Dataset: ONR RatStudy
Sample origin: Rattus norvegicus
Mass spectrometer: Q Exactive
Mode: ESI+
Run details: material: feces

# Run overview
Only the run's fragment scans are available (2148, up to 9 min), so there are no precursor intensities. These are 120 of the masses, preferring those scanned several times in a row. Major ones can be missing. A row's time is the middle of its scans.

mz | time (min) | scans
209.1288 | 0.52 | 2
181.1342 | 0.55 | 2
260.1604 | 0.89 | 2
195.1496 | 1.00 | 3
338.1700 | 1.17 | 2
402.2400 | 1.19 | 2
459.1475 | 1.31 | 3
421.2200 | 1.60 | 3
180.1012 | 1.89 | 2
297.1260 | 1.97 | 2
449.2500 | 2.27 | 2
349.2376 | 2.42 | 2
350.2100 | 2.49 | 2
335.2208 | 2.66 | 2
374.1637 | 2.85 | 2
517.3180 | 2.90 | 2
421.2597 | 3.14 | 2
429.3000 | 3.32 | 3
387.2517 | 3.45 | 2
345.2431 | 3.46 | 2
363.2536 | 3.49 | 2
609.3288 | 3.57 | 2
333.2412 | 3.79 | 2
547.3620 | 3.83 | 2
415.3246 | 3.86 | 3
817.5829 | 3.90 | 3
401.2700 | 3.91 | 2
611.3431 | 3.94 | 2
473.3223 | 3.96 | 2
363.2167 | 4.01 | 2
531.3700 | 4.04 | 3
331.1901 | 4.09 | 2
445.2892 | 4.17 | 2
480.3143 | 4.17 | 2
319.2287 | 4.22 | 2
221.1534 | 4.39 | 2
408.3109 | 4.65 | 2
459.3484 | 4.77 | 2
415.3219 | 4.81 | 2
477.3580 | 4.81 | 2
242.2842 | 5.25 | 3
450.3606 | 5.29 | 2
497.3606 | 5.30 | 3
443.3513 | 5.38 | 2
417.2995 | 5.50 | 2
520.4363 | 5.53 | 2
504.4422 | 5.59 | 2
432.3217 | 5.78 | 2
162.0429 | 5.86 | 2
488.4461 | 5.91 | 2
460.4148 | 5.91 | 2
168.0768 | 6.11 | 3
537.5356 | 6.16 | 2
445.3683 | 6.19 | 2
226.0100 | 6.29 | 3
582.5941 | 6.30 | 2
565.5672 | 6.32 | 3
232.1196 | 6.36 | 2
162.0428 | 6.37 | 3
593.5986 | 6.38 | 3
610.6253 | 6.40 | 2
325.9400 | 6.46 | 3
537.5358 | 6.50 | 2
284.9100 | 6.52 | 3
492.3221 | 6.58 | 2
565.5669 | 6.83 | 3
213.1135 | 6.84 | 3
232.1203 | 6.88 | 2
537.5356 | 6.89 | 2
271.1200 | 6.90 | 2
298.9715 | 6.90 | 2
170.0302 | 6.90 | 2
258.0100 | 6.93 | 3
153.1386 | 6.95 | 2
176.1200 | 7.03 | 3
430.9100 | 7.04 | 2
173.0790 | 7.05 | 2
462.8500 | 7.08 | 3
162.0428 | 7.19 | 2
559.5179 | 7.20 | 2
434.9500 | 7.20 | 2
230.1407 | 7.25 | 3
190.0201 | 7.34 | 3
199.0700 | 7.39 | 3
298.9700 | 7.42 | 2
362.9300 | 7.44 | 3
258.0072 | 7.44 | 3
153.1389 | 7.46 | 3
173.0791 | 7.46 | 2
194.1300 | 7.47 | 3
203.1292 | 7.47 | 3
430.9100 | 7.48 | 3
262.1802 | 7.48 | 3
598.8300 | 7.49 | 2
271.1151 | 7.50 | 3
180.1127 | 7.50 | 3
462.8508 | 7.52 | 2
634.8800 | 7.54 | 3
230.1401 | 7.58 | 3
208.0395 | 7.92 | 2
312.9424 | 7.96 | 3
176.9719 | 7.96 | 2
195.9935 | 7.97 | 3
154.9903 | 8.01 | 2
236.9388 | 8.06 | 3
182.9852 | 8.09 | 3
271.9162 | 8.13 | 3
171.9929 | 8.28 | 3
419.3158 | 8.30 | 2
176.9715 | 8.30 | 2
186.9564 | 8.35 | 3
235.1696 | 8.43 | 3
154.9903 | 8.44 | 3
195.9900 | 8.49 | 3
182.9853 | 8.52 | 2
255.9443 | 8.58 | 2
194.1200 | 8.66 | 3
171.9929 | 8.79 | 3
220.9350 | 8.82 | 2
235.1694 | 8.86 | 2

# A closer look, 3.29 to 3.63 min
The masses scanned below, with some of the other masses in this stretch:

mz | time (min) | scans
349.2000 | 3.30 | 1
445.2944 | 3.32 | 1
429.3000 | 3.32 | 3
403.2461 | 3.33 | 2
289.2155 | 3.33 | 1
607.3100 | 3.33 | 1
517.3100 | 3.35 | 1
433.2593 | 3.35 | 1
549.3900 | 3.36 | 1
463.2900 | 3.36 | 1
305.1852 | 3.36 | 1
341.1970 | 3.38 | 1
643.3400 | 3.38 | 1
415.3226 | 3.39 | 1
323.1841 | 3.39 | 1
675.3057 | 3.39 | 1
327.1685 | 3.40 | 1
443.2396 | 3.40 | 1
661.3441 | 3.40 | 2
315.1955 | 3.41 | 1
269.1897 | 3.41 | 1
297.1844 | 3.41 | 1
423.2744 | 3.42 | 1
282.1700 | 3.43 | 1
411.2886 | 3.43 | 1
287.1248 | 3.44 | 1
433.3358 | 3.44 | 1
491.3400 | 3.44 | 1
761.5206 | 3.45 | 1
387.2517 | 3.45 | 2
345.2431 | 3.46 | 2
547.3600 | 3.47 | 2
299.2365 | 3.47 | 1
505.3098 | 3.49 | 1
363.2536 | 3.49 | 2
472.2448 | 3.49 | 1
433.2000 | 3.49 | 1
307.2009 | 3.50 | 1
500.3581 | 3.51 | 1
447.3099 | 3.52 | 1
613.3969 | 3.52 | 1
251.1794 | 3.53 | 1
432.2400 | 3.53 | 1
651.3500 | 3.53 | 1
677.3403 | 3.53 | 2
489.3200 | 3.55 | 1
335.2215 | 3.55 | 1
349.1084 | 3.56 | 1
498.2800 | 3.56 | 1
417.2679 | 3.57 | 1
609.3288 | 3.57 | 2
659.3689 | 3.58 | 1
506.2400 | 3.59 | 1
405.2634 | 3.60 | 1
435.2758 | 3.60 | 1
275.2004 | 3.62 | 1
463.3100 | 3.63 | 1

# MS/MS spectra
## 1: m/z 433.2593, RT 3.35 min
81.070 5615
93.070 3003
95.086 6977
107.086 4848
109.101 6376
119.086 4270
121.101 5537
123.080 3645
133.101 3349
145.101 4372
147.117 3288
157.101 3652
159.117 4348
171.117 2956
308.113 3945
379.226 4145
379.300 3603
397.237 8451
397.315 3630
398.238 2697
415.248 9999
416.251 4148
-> The ion is C25H37O6+. Estimated probability 0.98.
Fragment ions:
  m/z 81.070 C6H9+
  m/z 93.070 C7H9+
  m/z 95.086 C7H11+
  m/z 107.086 C8H11+
  m/z 109.101 C8H13+
  m/z 119.086 C9H11+
  m/z 121.101 C9H13+
  m/z 123.080 C8H11O+
  m/z 133.101 C10H13+
  m/z 145.101 C11H13+
  m/z 147.117 C11H15+
  m/z 157.101 C12H13+
  m/z 159.117 C12H15+
  m/z 171.117 C13H15+
  m/z 379.226 C25H31O3+ (loss of 3 H2O)
  m/z 397.237 C25H33O4+ (loss of 2 H2O)
  m/z 415.248 C25H35O5+ (loss of H2O)

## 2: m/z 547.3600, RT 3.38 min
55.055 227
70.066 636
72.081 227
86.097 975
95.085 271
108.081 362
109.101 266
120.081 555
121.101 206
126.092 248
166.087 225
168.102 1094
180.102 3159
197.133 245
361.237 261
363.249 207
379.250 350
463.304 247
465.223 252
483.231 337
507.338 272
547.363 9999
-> Small ions: 121.101 C9H13+, 120.081 C8H10N+, 109.101 C8H13+, 108.081 C7H10N+, 95.085 C7H11+, 86.097 C5H12N+, 72.081 C4H10N+, 70.066 C4H8N+, 55.055 C4H7+. Commonly read as 120.081 (phenylalanine immonium), 86.097 (leucine or isoleucine immonium), 70.066 (proline immonium), though other structures fit. Formula candidates: C27H51N2O9+ 0.22. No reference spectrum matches.

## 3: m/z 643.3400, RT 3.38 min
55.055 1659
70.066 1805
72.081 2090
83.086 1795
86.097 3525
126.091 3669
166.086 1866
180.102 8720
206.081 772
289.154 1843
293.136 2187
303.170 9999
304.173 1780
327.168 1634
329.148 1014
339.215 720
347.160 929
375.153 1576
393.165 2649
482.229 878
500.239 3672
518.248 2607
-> Small ions: 86.097 C5H12N+, 83.086 C6H11+, 72.081 C4H10N+, 70.066 C4H8N+, 55.055 C4H7+. Commonly read as 86.097 (leucine or isoleucine immonium), 70.066 (proline immonium), though other structures fit. No confident formula. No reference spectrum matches.

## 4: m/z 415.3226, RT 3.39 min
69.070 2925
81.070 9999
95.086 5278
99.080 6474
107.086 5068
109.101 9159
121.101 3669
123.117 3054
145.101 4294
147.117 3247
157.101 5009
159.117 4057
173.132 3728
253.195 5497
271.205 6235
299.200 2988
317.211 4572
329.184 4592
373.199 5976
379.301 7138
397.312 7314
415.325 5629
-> Precursor loses H2O to 397.312, 2 H2O to 379.301. Formula candidates: C27H43O3+ 0.82; C24H47O3S+ 0.09. Under C27H43O3+: peaks explained: 397.312 C27H41O2+, 379.301 C27H39O+, 317.211 C20H29O3+, 299.200 C20H27O2+, 271.205 C19H27O+, 253.195 C19H25+, 173.132 C13H17+, 159.117 C12H15+, 157.101 C12H13+, 147.117 C11H15+, 145.101 C11H13+, 123.117 C9H15+, 121.101 C9H13+, 109.101 C8H13+, 107.086 C8H11+, 99.080 C6H11O+, 95.086 C7H11+, 81.070 C6H9+, 69.070 C5H9+. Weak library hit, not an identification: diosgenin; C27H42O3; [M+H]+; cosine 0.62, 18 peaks. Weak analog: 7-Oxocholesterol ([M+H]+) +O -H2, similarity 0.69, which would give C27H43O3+.

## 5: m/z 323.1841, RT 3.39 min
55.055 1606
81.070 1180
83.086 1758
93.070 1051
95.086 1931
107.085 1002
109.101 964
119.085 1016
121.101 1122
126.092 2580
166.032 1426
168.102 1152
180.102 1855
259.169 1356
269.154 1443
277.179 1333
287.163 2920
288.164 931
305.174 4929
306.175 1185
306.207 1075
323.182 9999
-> Precursor loses H2O to 305.174, 2 H2O to 287.163, 3 H2O to 269.154, CH2O2 + H2O to 259.169. Small ions: 121.101 C9H13+, 119.085 C9H11+, 109.101 C8H13+, 107.085 C8H11+, 95.086 C7H11+, 93.070 C7H9+, 83.086 C6H11+, 81.070 C6H9+, 55.055 C4H7+. No confident formula. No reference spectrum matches.

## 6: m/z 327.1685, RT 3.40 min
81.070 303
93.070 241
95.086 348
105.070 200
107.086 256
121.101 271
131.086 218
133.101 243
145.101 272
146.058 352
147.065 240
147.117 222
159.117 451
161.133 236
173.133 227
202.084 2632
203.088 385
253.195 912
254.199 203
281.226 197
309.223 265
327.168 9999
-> Small ions: 173.133 C13H17+, 161.133 C12H17+, 159.117 C12H15+, 147.117 C11H15+, 145.101 C11H13+, 133.101 C10H13+, 131.086 C10H11+, 121.101 C9H13+, 107.086 C8H11+, 105.070 C8H9+, 95.086 C7H11+, 93.070 C7H9+, 81.070 C6H9+. No confident formula. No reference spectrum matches.

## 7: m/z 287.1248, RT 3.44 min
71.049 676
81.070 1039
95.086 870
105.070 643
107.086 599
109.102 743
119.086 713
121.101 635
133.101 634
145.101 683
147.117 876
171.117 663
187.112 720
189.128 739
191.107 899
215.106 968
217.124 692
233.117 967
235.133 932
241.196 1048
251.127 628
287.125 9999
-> C15H20NaO4+; most likely C15H20O4 as [M+Na]+. No structure assigned. Estimated probability 0.74.
Fragment ions:
  m/z 71.049 C4H7O+
  m/z 81.070 C6H9+
  m/z 95.086 C7H11+ (loss of C8H9NaO4)
  m/z 105.070 C8H9+ (loss of C7H11NaO4)
  m/z 107.086 C8H11+ (loss of C7H9NaO4)
  m/z 109.102 C8H13+ (loss of C7H7NaO4)
  m/z 119.086 C9H11+ (loss of C6H9NaO4)
  m/z 121.101 C9H13+ (loss of C6H7NaO4)
  m/z 133.101 C10H13+ (loss of C5H7NaO4)
  m/z 145.101 C11H13+ (loss of C4H7NaO4)
  m/z 147.117 C11H15+ (loss of C4H5NaO4)
  m/z 171.117 C13H15+ (loss of C2H5NaO4)
  m/z 187.112 C13H15O+ (loss of C2H5NaO3)
  m/z 189.128 C13H17O+ (loss of C2H3NaO3)
  m/z 191.107 C12H15O2+ (loss of C3H5NaO2)
  m/z 215.106 C14H15O2+
  m/z 217.124 C14H17O2+ (loss of CH3NaO2)
  m/z 233.117 C14H17O3+ (loss of CH3NaO)
  m/z 235.133 C14H19O3+ (loss of CHNaO)
  m/z 287.125 C15H20NaO4+ precursor

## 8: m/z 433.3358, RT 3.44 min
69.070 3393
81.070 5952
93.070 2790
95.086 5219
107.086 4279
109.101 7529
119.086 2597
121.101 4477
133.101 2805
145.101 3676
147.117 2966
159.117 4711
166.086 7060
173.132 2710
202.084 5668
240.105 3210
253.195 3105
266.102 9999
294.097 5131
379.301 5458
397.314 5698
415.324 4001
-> Precursor loses H2O to 415.324, 2 H2O to 397.314. Small ions: 173.132 C13H17+, 159.117 C12H15+, 147.117 C11H15+, 145.101 C11H13+, 133.101 C10H13+, 121.101 C9H13+, 119.086 C9H11+, 109.101 C8H13+, 107.086 C8H11+, 95.086 C7H11+, 93.070 C7H9+, 81.070 C6H9+, 69.070 C5H9+. No confident formula. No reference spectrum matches.

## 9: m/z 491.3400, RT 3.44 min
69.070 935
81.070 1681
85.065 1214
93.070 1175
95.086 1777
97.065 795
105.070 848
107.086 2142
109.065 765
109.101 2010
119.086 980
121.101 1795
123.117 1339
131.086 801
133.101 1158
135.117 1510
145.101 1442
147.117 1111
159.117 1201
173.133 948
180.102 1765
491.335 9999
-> Small ions: 173.133 C13H17+, 159.117 C12H15+, 147.117 C11H15+, 145.101 C11H13+, 135.117 C10H15+, 133.101 C10H13+, 131.086 C10H11+, 123.117 C9H15+, 121.101 C9H13+, 119.086 C9H11+, 109.101 C8H13+, 107.086 C8H11+, 105.070 C8H9+, 95.086 C7H11+, 93.070 C7H9+, 81.070 C6H9+, 69.070 C5H9+. No confident formula. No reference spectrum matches.

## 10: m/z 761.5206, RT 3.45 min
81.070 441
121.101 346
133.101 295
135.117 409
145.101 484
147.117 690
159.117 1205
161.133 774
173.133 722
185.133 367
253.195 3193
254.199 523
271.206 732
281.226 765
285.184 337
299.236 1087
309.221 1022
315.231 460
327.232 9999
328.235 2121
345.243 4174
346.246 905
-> Tentative composition C44H73O10+. Estimated probability 0.75.
Fragment ions:
  m/z 81.070 C6H9+
  m/z 135.117 C10H15+
  m/z 145.101 C11H13+
  m/z 147.117 C11H15+
  m/z 159.117 C12H15+
  m/z 161.133 C12H17+
  m/z 173.133 C13H17+
  m/z 253.195 C19H25+
  m/z 271.206 C19H27O+
  m/z 281.226 C21H29+
  m/z 299.236 C21H31O+
  m/z 309.221 C22H29O+
  m/z 315.231 C21H31O2+
  m/z 327.232 C22H31O2+
  m/z 345.243 C22H33O3+

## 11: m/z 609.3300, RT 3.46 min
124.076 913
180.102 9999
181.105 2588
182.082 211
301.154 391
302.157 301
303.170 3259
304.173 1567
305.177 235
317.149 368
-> Tentative composition C33H45N4O7+. Estimated probability 0.87. Class: Tetrapyrroles and derivatives.
Fragment ions:
  m/z 124.076 C7H10NO+
  m/z 180.102 C10H14NO2+
  m/z 303.170 C17H23N2O3+

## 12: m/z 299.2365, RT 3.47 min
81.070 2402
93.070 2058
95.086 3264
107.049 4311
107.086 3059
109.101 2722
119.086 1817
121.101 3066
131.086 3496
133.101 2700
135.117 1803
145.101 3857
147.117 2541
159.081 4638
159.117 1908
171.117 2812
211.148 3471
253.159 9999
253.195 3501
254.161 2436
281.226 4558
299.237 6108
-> The ion is C21H31O+. Estimated probability 0.94.
Fragment ions:
  m/z 81.070 C6H9+
  m/z 93.070 C7H9+
  m/z 95.086 C7H11+
  m/z 107.049 C7H7O+ (loss of C14H24)
  m/z 107.086 C8H11+ (loss of C13H20O)
  m/z 109.101 C8H13+ (loss of C13H18O)
  m/z 119.086 C9H11+ (loss of C12H20O)
  m/z 121.101 C9H13+ (loss of C12H18O)
  m/z 131.086 C10H11+ (loss of C11H20O)
  m/z 133.101 C10H13+ (loss of C11H18O)
  m/z 135.117 C10H15+ (loss of C11H16O)
  m/z 145.101 C11H13+ (loss of C10H18O)
  m/z 147.117 C11H15+ (loss of C10H16O)
  m/z 159.081 C11H11O+ (loss of C10H20)
  m/z 159.117 C12H15+ (loss of C9H16O)
  m/z 171.117 C13H15+ (loss of C8H16O)
  m/z 211.148 C16H19+ (loss of C5H12O)
  m/z 253.195 C19H25+ (loss of C2H6O)
  m/z 281.226 C21H29+ (loss of H2O)
  m/z 299.237 C21H31O+ precursor

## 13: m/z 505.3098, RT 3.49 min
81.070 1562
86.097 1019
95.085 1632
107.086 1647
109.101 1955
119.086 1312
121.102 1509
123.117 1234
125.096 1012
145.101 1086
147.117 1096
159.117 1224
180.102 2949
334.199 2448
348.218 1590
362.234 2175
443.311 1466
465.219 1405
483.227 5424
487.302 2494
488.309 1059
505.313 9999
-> Precursor loses H2O to 487.302. Small ions: 159.117 C12H15+, 147.117 C11H15+, 145.101 C11H13+, 123.117 C9H15+, 121.102 C9H13+, 119.086 C9H11+, 109.101 C8H13+, 107.086 C8H11+, 95.085 C7H11+, 86.097 C5H12N+, 81.070 C6H9+. Commonly read as 86.097 (leucine or isoleucine immonium), though other structures fit. No confident formula. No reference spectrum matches.

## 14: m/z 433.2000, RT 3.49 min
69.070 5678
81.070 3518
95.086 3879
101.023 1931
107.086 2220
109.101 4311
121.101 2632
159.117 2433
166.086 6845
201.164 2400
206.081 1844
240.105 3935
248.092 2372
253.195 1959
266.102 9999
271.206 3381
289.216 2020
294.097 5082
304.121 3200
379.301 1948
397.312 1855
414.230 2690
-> Tentative composition C22H29N2O7+. This scan alone may not settle the call. Estimated probability 0.69.
Fragment ions:
  m/z 69.070 C5H9+
  m/z 81.070 C6H9+
  m/z 95.086 C7H11+
  m/z 101.023 C4H5O3+
  m/z 107.086 C8H11+
  m/z 109.101 C8H13+
  m/z 121.101 C9H13+
  m/z 159.117 C12H15+
  m/z 166.086 C9H12NO2+
  m/z 201.164 C15H21+
  m/z 206.081 C11H12NO3+
  m/z 248.092 C13H14NO4+ (loss of C9H15NO3)
  m/z 253.195 C19H25+ (loss of C3H4N2O7)
  m/z 266.102 C13H16NO5+ (loss of C9H13NO2)
  m/z 271.206 C19H27O+ (loss of C3H2N2O6)
  m/z 289.216 C19H29O2+ (loss of C3N2O5)
  m/z 294.097 C14H16NO6+ (loss of C8H13NO)
  m/z 304.121 C19H16N2O2+•

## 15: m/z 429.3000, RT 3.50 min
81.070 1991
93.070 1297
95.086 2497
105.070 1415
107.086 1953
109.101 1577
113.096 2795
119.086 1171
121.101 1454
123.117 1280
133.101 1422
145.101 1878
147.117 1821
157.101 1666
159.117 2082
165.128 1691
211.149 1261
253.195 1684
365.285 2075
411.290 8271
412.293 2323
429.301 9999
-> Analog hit: 3-alpha-7-beta-12-keto | CC(CCC(=O)O)C1CCC2C3C(O)CC4CC(O)CCC4(C)C3CC(=O)C12C | [M+H-2H2O]+ | delta +58.0419 | +C3H6O. That gives C27H41O4+. The scaffold is a hypothesis.
Fragment ions:
  m/z 95.086 C7H11+
  m/z 105.070 C8H9+
  m/z 107.086 C8H11+
  m/z 119.086 C9H11+
  m/z 121.101 C9H13+
  m/z 133.101 C10H13+
  m/z 145.101 C11H13+
  m/z 147.117 C11H15+
  m/z 157.101 C12H13+
  m/z 159.117 C12H15+
  m/z 165.128 C11H17O+
  m/z 211.149 C16H19+
  m/z 253.195 C19H25+ (loss of C8H16O4)
  m/z 365.285 C26H37O+ (loss of CH2O2 + H2O)
  m/z 411.290 C27H39O3+ (loss of H2O)
  m/z 429.301 C27H41O4+ precursor

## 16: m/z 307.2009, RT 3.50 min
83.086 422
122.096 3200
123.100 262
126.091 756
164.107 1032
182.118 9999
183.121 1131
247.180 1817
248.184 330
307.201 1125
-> Tentative composition C17H27N2O3+. Estimated probability 0.51.
Fragment ions:
  m/z 83.086 C6H11+
  m/z 122.096 C8H12N+ (loss of C9H15NO3)
  m/z 126.091 C7H12NO+ (loss of C10H15NO2)
  m/z 164.107 C10H14NO+ (loss of C7H13NO2)
  m/z 182.118 C10H16NO2+ (loss of C7H11NO)
  m/z 247.180 C15H23N2O+ (loss of C2H4O2)
  m/z 307.201 C17H27N2O3+ precursor

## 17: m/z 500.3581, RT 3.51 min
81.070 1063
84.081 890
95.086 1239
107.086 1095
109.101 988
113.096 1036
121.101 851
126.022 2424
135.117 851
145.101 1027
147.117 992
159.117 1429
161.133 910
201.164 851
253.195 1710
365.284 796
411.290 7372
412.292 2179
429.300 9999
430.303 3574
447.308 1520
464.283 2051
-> C27H50NO7+; most likely C27H46O7 as [M+NH4]+. No structure assigned. Estimated probability 0.83.
Fragment ions:
  m/z 81.070 C6H9+
  m/z 95.086 C7H11+
  m/z 107.086 C8H11+
  m/z 109.101 C8H13+
  m/z 113.096 C7H13O+
  m/z 121.101 C9H13+
  m/z 135.117 C10H15+
  m/z 145.101 C11H13+
  m/z 147.117 C11H15+
  m/z 159.117 C12H15+
  m/z 161.133 C12H17+
  m/z 201.164 C15H21+
  m/z 253.195 C19H25+
  m/z 365.284 C26H37O+
  m/z 411.290 C27H39O3+
  m/z 429.300 C27H41O4+

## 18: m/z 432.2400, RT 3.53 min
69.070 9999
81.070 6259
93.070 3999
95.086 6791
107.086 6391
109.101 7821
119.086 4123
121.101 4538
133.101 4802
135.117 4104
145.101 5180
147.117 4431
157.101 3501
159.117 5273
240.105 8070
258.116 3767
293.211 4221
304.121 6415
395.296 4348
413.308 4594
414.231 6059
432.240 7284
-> Tentative composition C21H38NO6S+. Estimated probability 0.50.
Fragment ions:
  m/z 69.070 C5H9+
  m/z 81.070 C6H9+
  m/z 93.070 C7H9+
  m/z 95.086 C7H11+
  m/z 107.086 C8H11+
  m/z 109.101 C8H13+
  m/z 119.086 C9H11+
  m/z 121.101 C9H13+
  m/z 133.101 C10H13+
  m/z 135.117 C10H15+
  m/z 145.101 C11H13+
  m/z 147.117 C11H15+
  m/z 157.101 C12H13+
  m/z 159.117 C12H15+
  m/z 240.105 C12H18NO2S+ (loss of C9H20O4)
  m/z 258.116 C12H20NO3S+ (loss of C9H18O3)
  m/z 293.211 C18H29O3+ (loss of C3H9NO3S)
  m/z 304.121 C13H22NO5S+ (loss of C8H16O)
  m/z 414.231 C21H36NO5S+ (loss of H2O)
  m/z 432.240 C21H38NO6S+ precursor

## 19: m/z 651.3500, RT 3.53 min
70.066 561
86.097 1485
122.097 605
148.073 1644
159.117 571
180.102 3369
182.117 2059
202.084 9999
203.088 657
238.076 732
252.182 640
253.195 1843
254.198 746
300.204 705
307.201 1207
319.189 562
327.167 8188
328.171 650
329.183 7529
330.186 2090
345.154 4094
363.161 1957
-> Small ions: 159.117 C12H15+, 122.097 C8H12N+, 86.097 C5H12N+, 70.066 C4H8N+. No confident formula. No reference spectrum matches.

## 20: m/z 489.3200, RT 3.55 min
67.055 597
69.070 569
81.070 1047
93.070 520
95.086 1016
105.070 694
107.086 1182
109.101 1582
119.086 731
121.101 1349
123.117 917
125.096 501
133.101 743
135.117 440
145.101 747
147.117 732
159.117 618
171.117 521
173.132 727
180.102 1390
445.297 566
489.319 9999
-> C27H46NaO6+; most likely C27H46O6 as [M+Na]+. No structure assigned. Estimated probability 0.76.
Fragment ions:
  m/z 67.055 C5H7+
  m/z 69.070 C5H9+
  m/z 81.070 C6H9+
  m/z 93.070 C7H9+
  m/z 95.086 C7H11+
  m/z 105.070 C8H9+
  m/z 107.086 C8H11+
  m/z 109.101 C8H13+
  m/z 119.086 C9H11+
  m/z 121.101 C9H13+
  m/z 123.117 C9H15+
  m/z 125.096 C8H13O+
  m/z 133.101 C10H13+
  m/z 135.117 C10H15+
  m/z 145.101 C11H13+
  m/z 147.117 C11H15+
  m/z 159.117 C12H15+
  m/z 171.117 C13H15+
  m/z 173.132 C13H17+
  m/z 489.319 C27H46NaO6+ precursor

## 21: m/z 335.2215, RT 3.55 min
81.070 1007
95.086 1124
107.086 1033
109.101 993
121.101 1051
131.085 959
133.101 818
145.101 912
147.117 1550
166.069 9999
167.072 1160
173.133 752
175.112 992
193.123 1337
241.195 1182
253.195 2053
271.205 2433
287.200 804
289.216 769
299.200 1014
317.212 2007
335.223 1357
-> The ion is C20H31O4+. Estimated probability 0.99.
Fragment ions:
  m/z 81.070 C6H9+
  m/z 95.086 C7H11+
  m/z 107.086 C8H11+
  m/z 109.101 C8H13+
  m/z 121.101 C9H13+
  m/z 131.085 C10H11+
  m/z 133.101 C10H13+
  m/z 145.101 C11H13+ (loss of C9H18O4)
  m/z 147.117 C11H15+ (loss of C9H16O4)
  m/z 173.133 C13H17+ (loss of C7H14O4)
  m/z 175.112 C12H15O+ (loss of C8H16O3)
  m/z 193.123 C12H17O2+ (loss of C8H14O2)
  m/z 241.195 C18H25+ (loss of C2H6O4)
  m/z 253.195 C19H25+
  m/z 271.205 C19H27O+ (loss of CH2O2 + H2O)
  m/z 287.200 C19H27O2+ (loss of CH4O2)
  m/z 289.216 C19H29O2+ (loss of CH2O2)
  m/z 299.200 C20H27O2+ (loss of 2 H2O)
  m/z 317.212 C20H29O3+ (loss of H2O)
  m/z 335.223 C20H31O4+ precursor
Structure candidates for C20H30O4 [M+H]+, most likely first:
  CC1(C(=O)O)CCCC2(C)C3=CCC4CC3(CCC12)CC4(O)CO, p=6%
  CC1(C(=O)O)CCCC2(C)C3CCC4CC3(CCC12)CC4C(=O)O, p=4%
  something else, p=90%

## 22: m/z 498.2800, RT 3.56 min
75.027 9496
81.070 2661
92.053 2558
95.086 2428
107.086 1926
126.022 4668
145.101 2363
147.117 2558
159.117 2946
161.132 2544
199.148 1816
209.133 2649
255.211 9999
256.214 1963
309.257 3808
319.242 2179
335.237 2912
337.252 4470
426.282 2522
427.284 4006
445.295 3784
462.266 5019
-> Small ions: 161.132 C12H17+, 159.117 C12H15+, 147.117 C11H15+, 145.101 C11H13+, 107.086 C8H11+, 95.086 C7H11+, 81.070 C6H9+. No confident formula. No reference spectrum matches.

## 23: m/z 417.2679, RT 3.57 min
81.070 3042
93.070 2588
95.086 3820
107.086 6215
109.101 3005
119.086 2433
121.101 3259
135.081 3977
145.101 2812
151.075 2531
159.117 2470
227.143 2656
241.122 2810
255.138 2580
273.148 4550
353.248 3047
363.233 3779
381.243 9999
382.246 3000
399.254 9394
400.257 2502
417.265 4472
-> Small ions: 159.117 C12H15+, 145.101 C11H13+, 121.101 C9H13+, 119.086 C9H11+, 109.101 C8H13+, 107.086 C8H11+, 95.086 C7H11+, 93.070 C7H9+, 81.070 C6H9+. No confident formula. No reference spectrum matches.

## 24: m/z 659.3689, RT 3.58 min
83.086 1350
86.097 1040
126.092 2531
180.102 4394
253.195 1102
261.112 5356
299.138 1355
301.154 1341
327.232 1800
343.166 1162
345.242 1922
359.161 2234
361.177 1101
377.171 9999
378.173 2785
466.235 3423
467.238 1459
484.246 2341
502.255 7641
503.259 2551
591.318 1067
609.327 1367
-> Small ions: 86.097 C5H12N+, 83.086 C6H11+. No confident formula. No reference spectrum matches.

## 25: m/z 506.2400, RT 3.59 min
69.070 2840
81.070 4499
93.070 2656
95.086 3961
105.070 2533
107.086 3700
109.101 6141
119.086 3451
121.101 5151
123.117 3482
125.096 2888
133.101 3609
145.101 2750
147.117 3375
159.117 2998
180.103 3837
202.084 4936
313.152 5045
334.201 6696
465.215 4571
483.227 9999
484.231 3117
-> Small ions: 159.117 C12H15+, 147.117 C11H15+, 145.101 C11H13+, 133.101 C10H13+, 123.117 C9H15+, 121.101 C9H13+, 119.086 C9H11+, 109.101 C8H13+, 107.086 C8H11+, 105.070 C8H9+, 95.086 C7H11+, 93.070 C7H9+, 81.070 C6H9+, 69.070 C5H9+. No confident formula. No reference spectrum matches.

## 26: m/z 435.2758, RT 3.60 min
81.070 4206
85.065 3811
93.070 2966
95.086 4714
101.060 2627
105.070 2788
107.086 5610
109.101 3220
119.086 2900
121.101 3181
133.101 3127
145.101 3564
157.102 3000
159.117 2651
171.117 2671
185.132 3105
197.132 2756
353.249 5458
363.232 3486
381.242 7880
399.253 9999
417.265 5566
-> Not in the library, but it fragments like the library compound (COC(=O)CCC(C)C1CCC2C3C(=O)C(O)C4CC(O)CCC4(C)C3CCC12C) offset by +13.9793 = +O -H2. That gives C25H38O6 ([M+H]+). Treat the relationship as a lead only.
Fragment ions:
  m/z 81.070 C6H9+
  m/z 93.070 C7H9+
  m/z 95.086 C7H11+
  m/z 105.070 C8H9+
  m/z 107.086 C8H11+
  m/z 109.101 C8H13+
  m/z 119.086 C9H11+
  m/z 121.101 C9H13+
  m/z 133.101 C10H13+
  m/z 145.101 C11H13+
  m/z 157.102 C12H13+
  m/z 159.117 C12H15+
  m/z 171.117 C13H15+
  m/z 185.132 C14H17+
  m/z 197.132 C15H17+
  m/z 353.249 C24H33O2+
  m/z 381.242 C25H33O3+ (loss of 3 H2O)
  m/z 399.253 C25H35O4+ (loss of 2 H2O)
  m/z 417.265 C25H37O5+ (loss of H2O)

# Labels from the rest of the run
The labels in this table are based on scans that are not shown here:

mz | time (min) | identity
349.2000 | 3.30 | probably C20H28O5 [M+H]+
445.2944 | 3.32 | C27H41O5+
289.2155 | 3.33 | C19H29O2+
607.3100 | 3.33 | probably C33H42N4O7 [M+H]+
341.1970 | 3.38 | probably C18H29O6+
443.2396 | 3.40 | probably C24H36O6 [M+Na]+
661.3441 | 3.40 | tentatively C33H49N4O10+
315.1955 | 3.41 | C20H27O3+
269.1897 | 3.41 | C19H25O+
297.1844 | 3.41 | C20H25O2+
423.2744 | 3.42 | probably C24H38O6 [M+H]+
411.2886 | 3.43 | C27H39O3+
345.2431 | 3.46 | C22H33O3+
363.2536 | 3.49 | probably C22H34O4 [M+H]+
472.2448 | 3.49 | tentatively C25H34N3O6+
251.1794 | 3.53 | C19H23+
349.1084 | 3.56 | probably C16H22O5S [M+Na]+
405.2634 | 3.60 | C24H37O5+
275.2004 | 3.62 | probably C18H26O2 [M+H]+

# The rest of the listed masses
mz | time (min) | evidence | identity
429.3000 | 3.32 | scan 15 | C27H41O4+
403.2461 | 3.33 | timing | probably [M+H-H2O]+ of the molecule that gives 443.2396 (C24H36O6)
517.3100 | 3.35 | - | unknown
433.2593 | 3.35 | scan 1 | C25H37O6+
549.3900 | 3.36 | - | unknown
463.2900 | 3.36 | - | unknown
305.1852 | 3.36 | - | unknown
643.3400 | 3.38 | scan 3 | unknown
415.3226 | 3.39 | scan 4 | unknown
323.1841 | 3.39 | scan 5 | unknown
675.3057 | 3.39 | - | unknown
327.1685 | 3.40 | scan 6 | unknown
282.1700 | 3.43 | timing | probably [M+NH4]+ of the molecule that gives 287.1248 (C15H20O4)
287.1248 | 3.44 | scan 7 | probably C15H20O4 [M+Na]+
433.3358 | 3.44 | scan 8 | unknown
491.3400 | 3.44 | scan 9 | unknown
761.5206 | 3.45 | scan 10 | tentatively C44H73O10+
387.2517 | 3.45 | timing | probably [M+H-2H2O]+ of the molecule that gives 423.2744 (C24H38O6)
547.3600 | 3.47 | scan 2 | unknown
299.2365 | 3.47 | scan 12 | C21H31O+
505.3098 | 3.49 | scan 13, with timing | probably [M+Na]+ of the molecule that gives 500.3581 (C27H46O7)
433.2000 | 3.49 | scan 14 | tentatively C22H29N2O7+
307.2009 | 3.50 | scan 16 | tentatively C17H27N2O3+
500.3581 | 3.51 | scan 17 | probably C27H46O7 [M+NH4]+
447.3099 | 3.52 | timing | probably [M+H-2H2O]+ of the molecule that gives 500.3581 (C27H46O7)
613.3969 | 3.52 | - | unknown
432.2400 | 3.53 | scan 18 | tentatively C21H38NO6S+
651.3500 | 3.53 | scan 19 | unknown
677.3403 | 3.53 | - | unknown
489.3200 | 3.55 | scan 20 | probably C27H46O6 [M+Na]+
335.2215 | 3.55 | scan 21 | C20H31O4+
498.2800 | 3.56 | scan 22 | unknown
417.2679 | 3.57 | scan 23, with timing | probably [M+H-H2O]+ of the molecule that gives 435.2758 (C25H38O6)
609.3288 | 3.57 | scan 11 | tentatively C33H45N4O7+
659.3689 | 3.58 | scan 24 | unknown
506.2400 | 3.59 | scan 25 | unknown
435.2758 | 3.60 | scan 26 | probably C25H38O6 [M+H]+
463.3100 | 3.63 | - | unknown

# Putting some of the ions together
- At 3.40 min, 2 masses probably come from one molecule, C24H36O6: 443.2396 [M+Na]+ and 403.2461 [M+H-H2O]+.
- At 3.42 min, 2 masses probably come from one molecule, C24H38O6: 423.2744 [M+H]+ and 387.2517 [M+H-2H2O]+.
- At 3.44 min, 2 masses probably come from one molecule, C15H20O4: 287.1248 [M+Na]+ and 282.1700 [M+NH4]+.
- At 3.51 min, 3 masses probably come from one molecule, C27H46O7: 500.3581 [M+NH4]+, 505.3098 [M+Na]+ and 447.3099 [M+H-2H2O]+.
- At 3.60 min, 2 masses probably come from one molecule, C25H38O6: 435.2758 [M+H]+ and 417.2679 [M+H-H2O]+.